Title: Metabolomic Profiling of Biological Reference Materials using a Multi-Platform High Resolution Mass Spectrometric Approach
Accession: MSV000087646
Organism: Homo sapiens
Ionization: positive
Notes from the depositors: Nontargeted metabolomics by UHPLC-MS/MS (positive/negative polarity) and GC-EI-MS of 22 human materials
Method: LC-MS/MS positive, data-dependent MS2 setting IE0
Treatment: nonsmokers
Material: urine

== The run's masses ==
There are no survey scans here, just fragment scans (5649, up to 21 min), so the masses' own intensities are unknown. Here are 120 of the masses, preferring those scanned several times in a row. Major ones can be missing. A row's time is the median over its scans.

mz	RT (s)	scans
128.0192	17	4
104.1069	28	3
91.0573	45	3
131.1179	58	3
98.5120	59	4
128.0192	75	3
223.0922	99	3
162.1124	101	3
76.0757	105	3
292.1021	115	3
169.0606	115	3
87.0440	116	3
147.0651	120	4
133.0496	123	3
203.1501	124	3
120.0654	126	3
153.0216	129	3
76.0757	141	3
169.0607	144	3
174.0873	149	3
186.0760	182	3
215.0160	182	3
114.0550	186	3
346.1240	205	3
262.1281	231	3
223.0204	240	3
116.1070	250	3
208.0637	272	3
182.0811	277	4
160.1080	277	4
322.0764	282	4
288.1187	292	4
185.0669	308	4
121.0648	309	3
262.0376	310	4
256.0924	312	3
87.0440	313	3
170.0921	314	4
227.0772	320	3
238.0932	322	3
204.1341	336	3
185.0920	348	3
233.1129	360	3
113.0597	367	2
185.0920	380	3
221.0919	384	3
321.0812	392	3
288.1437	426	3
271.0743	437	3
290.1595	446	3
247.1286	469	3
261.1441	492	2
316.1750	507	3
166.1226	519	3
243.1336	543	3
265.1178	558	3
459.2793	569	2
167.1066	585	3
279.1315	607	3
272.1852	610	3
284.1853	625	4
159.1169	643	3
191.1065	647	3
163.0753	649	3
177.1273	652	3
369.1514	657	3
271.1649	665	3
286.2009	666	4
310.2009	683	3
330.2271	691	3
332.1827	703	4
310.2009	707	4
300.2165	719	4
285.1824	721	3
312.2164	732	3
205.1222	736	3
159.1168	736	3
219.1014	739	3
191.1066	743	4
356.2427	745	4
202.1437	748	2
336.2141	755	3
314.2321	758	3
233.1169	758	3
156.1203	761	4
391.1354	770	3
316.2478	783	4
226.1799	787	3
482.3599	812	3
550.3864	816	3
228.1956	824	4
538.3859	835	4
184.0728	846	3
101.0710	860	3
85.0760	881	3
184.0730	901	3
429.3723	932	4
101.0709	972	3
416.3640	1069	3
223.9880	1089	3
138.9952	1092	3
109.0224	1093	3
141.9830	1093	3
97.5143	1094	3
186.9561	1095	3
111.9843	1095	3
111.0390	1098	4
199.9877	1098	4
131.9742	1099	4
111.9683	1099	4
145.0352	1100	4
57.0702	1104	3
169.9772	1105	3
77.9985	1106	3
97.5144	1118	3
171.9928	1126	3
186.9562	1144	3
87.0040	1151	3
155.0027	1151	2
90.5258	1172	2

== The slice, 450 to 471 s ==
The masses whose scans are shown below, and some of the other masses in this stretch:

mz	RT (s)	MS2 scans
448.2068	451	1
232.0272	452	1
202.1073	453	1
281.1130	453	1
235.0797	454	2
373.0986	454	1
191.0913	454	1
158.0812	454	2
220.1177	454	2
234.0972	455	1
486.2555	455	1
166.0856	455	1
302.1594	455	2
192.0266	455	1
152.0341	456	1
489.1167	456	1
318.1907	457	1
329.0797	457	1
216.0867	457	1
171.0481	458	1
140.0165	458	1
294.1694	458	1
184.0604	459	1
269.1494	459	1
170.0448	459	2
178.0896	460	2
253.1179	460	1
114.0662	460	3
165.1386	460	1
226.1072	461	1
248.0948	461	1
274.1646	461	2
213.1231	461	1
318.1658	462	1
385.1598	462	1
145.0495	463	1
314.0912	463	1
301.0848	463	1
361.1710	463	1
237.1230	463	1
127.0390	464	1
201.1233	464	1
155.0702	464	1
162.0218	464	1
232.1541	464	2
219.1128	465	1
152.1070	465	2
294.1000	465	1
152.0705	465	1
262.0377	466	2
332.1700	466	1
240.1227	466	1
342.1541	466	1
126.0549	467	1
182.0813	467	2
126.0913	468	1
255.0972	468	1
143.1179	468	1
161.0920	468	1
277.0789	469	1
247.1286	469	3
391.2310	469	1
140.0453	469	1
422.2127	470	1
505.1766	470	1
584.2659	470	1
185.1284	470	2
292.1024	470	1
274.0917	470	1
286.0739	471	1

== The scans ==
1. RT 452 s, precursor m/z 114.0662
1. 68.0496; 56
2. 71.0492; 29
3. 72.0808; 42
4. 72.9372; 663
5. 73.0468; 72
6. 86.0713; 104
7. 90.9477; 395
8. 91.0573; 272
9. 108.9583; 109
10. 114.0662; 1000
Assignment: Ion formula probably C4H8N3O+. This spectrum alone may not be enough to confirm it.

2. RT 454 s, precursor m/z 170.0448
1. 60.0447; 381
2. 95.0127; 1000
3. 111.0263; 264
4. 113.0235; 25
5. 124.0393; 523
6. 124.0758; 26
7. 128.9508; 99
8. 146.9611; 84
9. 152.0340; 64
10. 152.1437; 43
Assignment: [M+H]+ of C7H7NO4, probably N-(2-furoyl)glycine, O=C(O)CNC(=O)c1ccco1.
Candidates for C7H7NO4 [M+H]+, with the chance of each:
- N-(2-furoyl)glycine, O=C(O)CNC(=O)c1ccco1 (0.72)
- none of these (0.28)

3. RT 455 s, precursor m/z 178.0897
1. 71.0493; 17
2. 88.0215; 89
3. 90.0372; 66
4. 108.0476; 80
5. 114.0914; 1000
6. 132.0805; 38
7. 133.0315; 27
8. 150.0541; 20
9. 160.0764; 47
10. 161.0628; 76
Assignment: Likely formula C7H15NO2S ([M+H]+, ion C7H16NO2S+).

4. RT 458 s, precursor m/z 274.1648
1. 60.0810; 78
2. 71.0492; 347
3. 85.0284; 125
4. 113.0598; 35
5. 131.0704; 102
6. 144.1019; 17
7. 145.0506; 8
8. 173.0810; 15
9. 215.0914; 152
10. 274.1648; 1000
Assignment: Likely formula C13H23NO5 ([M+H]+, ion C13H24NO5+).

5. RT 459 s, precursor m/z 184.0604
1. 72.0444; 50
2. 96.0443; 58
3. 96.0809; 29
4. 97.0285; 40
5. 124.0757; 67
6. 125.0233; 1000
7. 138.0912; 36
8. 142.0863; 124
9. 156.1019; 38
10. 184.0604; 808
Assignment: The ion is C8H10NO4+. Class: Furans.

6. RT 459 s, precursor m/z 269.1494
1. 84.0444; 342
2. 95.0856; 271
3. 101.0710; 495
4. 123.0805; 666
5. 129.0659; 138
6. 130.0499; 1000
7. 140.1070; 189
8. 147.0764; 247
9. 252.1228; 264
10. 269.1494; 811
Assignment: Likely formula C13H20N2O4 ([M+H]+, ion C13H21N2O4+).

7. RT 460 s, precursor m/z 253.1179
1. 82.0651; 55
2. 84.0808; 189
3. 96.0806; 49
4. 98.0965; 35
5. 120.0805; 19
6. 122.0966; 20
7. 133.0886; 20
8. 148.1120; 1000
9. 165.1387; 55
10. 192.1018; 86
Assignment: Ion formula probably C12H17N2O4+.

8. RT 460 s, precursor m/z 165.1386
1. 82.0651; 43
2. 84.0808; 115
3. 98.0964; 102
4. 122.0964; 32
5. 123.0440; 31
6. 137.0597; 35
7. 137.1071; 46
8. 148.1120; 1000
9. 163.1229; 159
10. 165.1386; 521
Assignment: The ion is C10H17N2+.

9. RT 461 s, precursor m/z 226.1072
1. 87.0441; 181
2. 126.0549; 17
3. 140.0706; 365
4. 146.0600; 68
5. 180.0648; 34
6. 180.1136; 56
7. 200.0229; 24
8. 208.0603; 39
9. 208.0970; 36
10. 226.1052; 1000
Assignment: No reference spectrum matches. Candidate ion formulas, none certain: C11H16NO4+, score 0.92. If right, neutral C11H15NO4, [M+H]+. Small ions: 140.0706 C7H10NO2+, 87.0441 C4H7O2+.

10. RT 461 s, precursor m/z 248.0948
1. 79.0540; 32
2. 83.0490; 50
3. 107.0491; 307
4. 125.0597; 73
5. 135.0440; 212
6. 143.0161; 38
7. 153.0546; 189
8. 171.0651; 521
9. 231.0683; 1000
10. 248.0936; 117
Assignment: The ion is C10H18NO4S+.

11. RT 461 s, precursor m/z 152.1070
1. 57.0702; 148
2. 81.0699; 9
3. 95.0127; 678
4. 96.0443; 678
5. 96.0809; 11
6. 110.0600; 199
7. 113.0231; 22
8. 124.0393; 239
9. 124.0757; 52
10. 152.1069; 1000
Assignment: Likely formula C9H13NO ([M+H]+, ion C9H14NO+).

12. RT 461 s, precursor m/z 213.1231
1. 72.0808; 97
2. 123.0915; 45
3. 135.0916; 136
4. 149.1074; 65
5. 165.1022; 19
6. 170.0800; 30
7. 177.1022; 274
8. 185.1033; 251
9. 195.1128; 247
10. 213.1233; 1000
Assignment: Likely formula C10H16N2O3 ([M+H]+, ion C10H17N2O3+).

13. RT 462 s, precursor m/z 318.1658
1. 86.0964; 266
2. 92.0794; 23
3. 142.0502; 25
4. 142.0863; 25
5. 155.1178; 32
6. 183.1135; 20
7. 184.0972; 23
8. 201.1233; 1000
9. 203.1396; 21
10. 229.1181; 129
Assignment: Likely formula C13H23N3O6 ([M+H]+, ion C13H24N3O6+). Class: Polypeptides.
Candidates for C13H23N3O6 [M+H]+, with the chance of each:
- Asp-Ile-Ala, CCC(C)C(NC(=O)C(N)CC(=O)O)C(=O)NC(C)C(=O)O (0.12)
- Asp-Leu-Ala, CC(C)CC(NC(=O)C(N)CC(=O)O)C(=O)NC(C)C(=O)O (0.11)
- none of these (0.77)

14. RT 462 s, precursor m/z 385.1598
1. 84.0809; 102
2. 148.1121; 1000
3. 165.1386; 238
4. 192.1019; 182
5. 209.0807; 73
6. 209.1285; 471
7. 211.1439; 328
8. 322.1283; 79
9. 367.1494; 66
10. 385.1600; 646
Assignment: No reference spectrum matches. Candidate ion formulas, none certain: C17H25N2O8+, score 0.87. If right, neutral C17H24N2O8, [M+H]+. Mass differences fit C6H8O6 to 209.1285. Small ions: 165.1386 C10H17N2+, 148.1121 C10H14N+, 84.0809 C5H10N+.

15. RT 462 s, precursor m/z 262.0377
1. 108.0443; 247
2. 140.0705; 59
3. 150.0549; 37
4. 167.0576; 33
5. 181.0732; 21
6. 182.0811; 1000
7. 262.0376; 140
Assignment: Likely formula C9H11NO6S ([M+H]+, ion C9H12NO6S+). Class: Organic sulfuric acids and derivatives.
Candidates for C9H11NO6S [M+H]+, with the chance of each:
- (4-acetamido-2-methoxyphenyl) hydrogen sulfate, COc1cc(NC(C)=O)ccc1OS(=O)(=O)O (0.44)
- COc1ccc(NC(C)=O)cc1OS(=O)(=O)O (in silico) (0.08)
- none of these (0.48)

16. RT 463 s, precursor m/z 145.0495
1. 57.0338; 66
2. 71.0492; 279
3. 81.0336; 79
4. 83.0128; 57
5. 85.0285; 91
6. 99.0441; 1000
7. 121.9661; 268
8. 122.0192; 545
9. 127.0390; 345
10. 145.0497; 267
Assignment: The ion is C6H9O4+.

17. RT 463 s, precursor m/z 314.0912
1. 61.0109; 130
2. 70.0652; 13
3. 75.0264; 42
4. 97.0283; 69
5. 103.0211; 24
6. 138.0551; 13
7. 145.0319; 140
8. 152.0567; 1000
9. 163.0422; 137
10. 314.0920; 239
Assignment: [M+H]+ of C11H15N5O4S, probably CSCC1OC(n2cnc3c(=O)[nH]c(N)nc32)C(O)C1O.
Candidates for C11H15N5O4S [M+H]+, with the chance of each:
- CSCC1OC(n2cnc3c(=O)[nH]c(N)nc32)C(O)C1O (0.74)
- none of these (0.26)

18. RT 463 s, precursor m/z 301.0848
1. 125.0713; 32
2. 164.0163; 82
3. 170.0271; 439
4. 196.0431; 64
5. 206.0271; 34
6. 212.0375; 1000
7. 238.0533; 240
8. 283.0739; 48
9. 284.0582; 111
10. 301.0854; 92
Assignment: Likely formula C12H16N2O5S ([M+H]+, ion C12H17N2O5S+).

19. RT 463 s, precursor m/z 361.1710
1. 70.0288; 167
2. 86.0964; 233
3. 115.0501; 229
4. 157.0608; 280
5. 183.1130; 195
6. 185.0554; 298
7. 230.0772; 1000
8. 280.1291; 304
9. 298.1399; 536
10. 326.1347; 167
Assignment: Likely formula C14H24N4O7 ([M+H]+, ion C14H25N4O7+).

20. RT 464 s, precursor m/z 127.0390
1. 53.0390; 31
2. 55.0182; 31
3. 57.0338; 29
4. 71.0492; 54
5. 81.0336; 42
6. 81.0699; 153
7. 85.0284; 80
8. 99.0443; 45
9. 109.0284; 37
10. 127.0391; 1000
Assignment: The ion is C6H7O3+.

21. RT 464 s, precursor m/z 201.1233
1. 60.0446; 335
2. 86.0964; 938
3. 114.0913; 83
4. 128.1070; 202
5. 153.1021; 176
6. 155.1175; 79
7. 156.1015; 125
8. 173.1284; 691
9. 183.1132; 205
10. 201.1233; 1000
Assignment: The ion is C9H17N2O3+. Class: Carboxylic acids and derivatives. Possibly formed in the source.

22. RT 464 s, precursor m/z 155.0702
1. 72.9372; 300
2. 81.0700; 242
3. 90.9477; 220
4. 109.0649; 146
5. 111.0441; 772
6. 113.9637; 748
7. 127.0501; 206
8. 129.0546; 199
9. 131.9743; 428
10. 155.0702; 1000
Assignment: The ion is C8H11O3+.

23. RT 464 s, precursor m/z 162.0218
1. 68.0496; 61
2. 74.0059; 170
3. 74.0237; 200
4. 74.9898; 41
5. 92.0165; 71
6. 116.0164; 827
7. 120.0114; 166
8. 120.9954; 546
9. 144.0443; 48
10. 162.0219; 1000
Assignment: The ion is C5H8NO3S+. Class: Carboxylic acids and derivatives.

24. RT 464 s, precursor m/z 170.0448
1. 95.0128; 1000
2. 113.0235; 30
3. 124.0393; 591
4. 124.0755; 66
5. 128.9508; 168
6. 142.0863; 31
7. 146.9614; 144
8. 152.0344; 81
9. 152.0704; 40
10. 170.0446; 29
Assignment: C7H7NO4, seen as [M+H]+; assigned to N-(2-furoyl)glycine, O=C(O)CNC(=O)c1ccco1.
Candidates for C7H7NO4 [M+H]+, with the chance of each:
- N-(2-furoyl)glycine, O=C(O)CNC(=O)c1ccco1 (0.92)
- none of these (0.08)

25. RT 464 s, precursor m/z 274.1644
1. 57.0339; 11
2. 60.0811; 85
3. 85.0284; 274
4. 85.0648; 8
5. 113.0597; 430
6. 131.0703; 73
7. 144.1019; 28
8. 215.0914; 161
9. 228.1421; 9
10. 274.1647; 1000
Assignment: [M+H]+ of CAR 6:1;O, C13H23NO5 (rule-based lipid annotation). The places of the oxygens and of any double bond are not determined.

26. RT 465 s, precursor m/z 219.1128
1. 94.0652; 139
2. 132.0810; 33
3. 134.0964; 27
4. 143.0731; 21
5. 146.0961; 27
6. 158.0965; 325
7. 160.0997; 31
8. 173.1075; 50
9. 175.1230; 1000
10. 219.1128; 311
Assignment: The ion is C12H15N2O2+.

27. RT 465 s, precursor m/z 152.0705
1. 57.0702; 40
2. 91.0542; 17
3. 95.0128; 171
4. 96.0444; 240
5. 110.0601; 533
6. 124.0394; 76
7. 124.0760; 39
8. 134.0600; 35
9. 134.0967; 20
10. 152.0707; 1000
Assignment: The ion is C8H10NO2+.

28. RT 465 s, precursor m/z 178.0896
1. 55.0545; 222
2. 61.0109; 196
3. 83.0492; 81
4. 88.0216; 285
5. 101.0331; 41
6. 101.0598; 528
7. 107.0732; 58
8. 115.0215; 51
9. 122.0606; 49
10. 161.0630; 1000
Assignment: The ion is C7H16NO2S+.
Candidates for C7H15NO2S [M+H]+, with the chance of each:
- 5-(2-aminoethylsulfanyl)pentanoic acid, NCCSCCCCC(=O)O (0.45)
- 4-(2-aminoethylsulfanyl)pentanoic acid, CC(CCC(=O)O)SCCN (0.04)
- none of these (0.51)

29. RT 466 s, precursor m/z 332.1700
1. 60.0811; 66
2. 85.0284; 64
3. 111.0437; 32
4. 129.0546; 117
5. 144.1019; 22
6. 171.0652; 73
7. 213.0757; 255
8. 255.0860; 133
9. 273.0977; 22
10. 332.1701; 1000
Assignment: Likely the lipid CAR 8:2;O3 (C15H25NO7, [M+H]+).

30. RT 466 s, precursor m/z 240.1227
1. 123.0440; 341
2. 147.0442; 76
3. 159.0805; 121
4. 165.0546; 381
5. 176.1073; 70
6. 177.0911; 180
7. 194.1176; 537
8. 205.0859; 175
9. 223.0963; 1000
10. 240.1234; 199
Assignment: The ion is C12H18NO4+.

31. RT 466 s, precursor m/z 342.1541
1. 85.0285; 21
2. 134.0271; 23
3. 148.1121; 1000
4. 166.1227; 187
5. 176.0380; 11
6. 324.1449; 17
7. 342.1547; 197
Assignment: The ion is C16H24NO7+. Class: Organooxygen compounds.

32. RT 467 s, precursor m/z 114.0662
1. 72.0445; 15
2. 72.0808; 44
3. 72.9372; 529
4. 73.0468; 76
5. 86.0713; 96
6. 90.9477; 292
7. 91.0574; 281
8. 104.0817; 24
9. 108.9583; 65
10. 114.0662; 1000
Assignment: Ion formula probably C4H8N3O+. This spectrum alone may not be enough to confirm it. Some main peaks are unassigned, so the spectrum may be mixed.

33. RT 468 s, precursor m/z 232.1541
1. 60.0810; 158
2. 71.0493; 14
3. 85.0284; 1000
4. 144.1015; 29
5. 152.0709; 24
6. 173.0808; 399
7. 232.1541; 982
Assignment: [M]+ of CAR 4:0, C11H22NO4; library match, given at the level the spectrum supports.

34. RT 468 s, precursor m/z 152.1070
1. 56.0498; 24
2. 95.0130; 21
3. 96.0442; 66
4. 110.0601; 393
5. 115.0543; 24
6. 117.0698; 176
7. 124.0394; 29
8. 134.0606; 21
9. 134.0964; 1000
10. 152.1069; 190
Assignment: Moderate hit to Cathine, CC(N)C(O)c1ccccc1; C9H13NO as [M+H]+. The formula is firmer than the structure. Could also be Halostachine (CNCC(O)c1ccccc1).

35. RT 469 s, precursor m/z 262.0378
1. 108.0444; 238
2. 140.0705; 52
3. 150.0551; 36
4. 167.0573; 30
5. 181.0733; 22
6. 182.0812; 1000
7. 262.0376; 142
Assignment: Likely formula C9H11NO6S ([M+H]+, ion C9H12NO6S+). Class: Organic sulfuric acids and derivatives.
Candidates for C9H11NO6S [M+H]+, with the chance of each:
- (4-acetamido-2-methoxyphenyl) hydrogen sulfate, COc1cc(NC(C)=O)ccc1OS(=O)(=O)O (0.44)
- COc1ccc(NC(C)=O)cc1OS(=O)(=O)O (in silico) (0.08)
- none of these (0.48)

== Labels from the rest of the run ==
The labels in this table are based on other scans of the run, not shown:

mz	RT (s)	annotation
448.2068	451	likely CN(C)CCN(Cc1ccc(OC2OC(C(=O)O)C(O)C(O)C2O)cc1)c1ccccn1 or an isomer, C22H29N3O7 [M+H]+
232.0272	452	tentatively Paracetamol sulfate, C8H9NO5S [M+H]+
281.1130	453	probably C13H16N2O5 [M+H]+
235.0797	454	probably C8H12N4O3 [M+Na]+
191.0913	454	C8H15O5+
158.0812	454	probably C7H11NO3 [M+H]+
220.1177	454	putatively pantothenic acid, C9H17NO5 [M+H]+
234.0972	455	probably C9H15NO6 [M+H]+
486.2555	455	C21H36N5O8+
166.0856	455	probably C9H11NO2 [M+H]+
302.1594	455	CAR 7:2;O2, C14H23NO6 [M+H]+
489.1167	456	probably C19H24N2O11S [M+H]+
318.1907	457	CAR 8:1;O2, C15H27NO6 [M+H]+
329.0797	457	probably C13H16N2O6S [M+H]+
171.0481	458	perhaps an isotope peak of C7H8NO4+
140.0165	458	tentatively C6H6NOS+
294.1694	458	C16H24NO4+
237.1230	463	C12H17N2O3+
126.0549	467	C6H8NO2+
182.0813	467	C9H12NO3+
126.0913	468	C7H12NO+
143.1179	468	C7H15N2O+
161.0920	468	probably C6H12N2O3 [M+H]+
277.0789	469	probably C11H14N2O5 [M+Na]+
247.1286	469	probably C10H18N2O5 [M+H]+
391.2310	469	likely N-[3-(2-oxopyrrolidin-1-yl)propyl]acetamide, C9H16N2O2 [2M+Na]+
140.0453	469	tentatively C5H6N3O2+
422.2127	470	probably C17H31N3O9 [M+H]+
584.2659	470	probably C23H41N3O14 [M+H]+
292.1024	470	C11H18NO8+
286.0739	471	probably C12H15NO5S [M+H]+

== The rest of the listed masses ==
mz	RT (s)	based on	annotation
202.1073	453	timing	probably [M+H-H2O]+ of the molecule that gives 220.1177 (putatively pantothenic acid)
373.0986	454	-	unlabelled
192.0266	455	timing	probably [M+Na]+ of the molecule that gives 170.0448 (likely N-(2-furoyl)glycine)
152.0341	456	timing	probably [M+H-H2O]+ of the molecule that gives 170.0448 (likely N-(2-furoyl)glycine)
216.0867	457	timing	probably [M+H-H2O]+ of the molecule that gives 234.0972 (C9H15NO6)
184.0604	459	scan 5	C8H10NO4+
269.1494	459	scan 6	probably C13H20N2O4 [M+H]+
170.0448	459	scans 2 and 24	likely N-(2-furoyl)glycine, C7H7NO4 [M+H]+
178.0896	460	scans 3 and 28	probably C7H15NO2S [M+H]+
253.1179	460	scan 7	tentatively C12H17N2O4+
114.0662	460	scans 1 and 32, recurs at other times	tentatively C4H8N3O+ (perhaps background, or a peak's tail)
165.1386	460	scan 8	C10H17N2+
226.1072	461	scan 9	unlabelled
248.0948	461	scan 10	C10H18NO4S+
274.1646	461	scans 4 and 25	CAR 6:1;O, C13H23NO5 [M+H]+
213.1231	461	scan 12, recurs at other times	probably C10H16N2O3 [M+H]+ (perhaps background, or a peak's tail)
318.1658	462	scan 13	probably C13H23N3O6 [M+H]+
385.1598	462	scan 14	unlabelled
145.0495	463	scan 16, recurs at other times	C6H9O4+ (perhaps background, or a peak's tail)
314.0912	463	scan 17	likely CSCC1OC(n2cnc3c(=O)[nH]c(N)nc32)C(O)C1O, C11H15N5O4S [M+H]+
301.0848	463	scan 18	probably C12H16N2O5S [M+H]+
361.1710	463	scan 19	probably C14H24N4O7 [M+H]+
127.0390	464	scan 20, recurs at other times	C6H7O3+ (perhaps background, or a peak's tail)
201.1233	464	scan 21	C9H17N2O3+
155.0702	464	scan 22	probably C8H11O3+
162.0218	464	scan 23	C5H8NO3S+
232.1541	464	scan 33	putatively CAR 4:0, C11H22NO4 [M]+
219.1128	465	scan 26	C12H15N2O2+
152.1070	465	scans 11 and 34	tentatively Cathine or an isomer, C9H13NO [M+H]+
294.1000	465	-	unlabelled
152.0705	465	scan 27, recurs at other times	C8H10NO2+ (perhaps background, or a peak's tail)
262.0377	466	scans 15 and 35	probably C9H11NO6S [M+H]+
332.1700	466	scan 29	likely CAR 8:2;O3, C15H25NO7 [M+H]+
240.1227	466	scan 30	C12H18NO4+
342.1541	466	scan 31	C16H24NO7+
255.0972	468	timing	probably [M+H]+ of the molecule that gives 277.0789 (C11H14N2O5)
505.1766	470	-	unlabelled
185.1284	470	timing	probably [M+H]+ of the molecule that gives 391.2310 (likely N-[3-(2-oxopyrrolidin-1-yl)propyl]acetamide)
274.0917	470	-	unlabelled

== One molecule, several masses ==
- At 454 s, 2 masses probably come from one molecule, putatively pantothenic acid (C9H17NO5): 220.1177 [M+H]+ and 202.1073 [M+H-H2O]+.
- At 455 s, 2 masses probably come from one molecule, C9H15NO6: 234.0972 [M+H]+ and 216.0867 [M+H-H2O]+.
- At 459 s, 3 masses probably come from one molecule, likely N-(2-furoyl)glycine (C7H7NO4): 170.0448 [M+H]+, 192.0266 [M+Na]+ and 152.0341 [M+H-H2O]+.
- At 469 s, 2 masses probably come from one molecule, C11H14N2O5: 277.0789 [M+Na]+ and 255.0972 [M+H]+.
- At 469 s, 2 masses probably come from one molecule, likely N-[3-(2-oxopyrrolidin-1-yl)propyl]acetamide (C9H16N2O2): 391.2310 [2M+Na]+ and 185.1284 [M+H]+.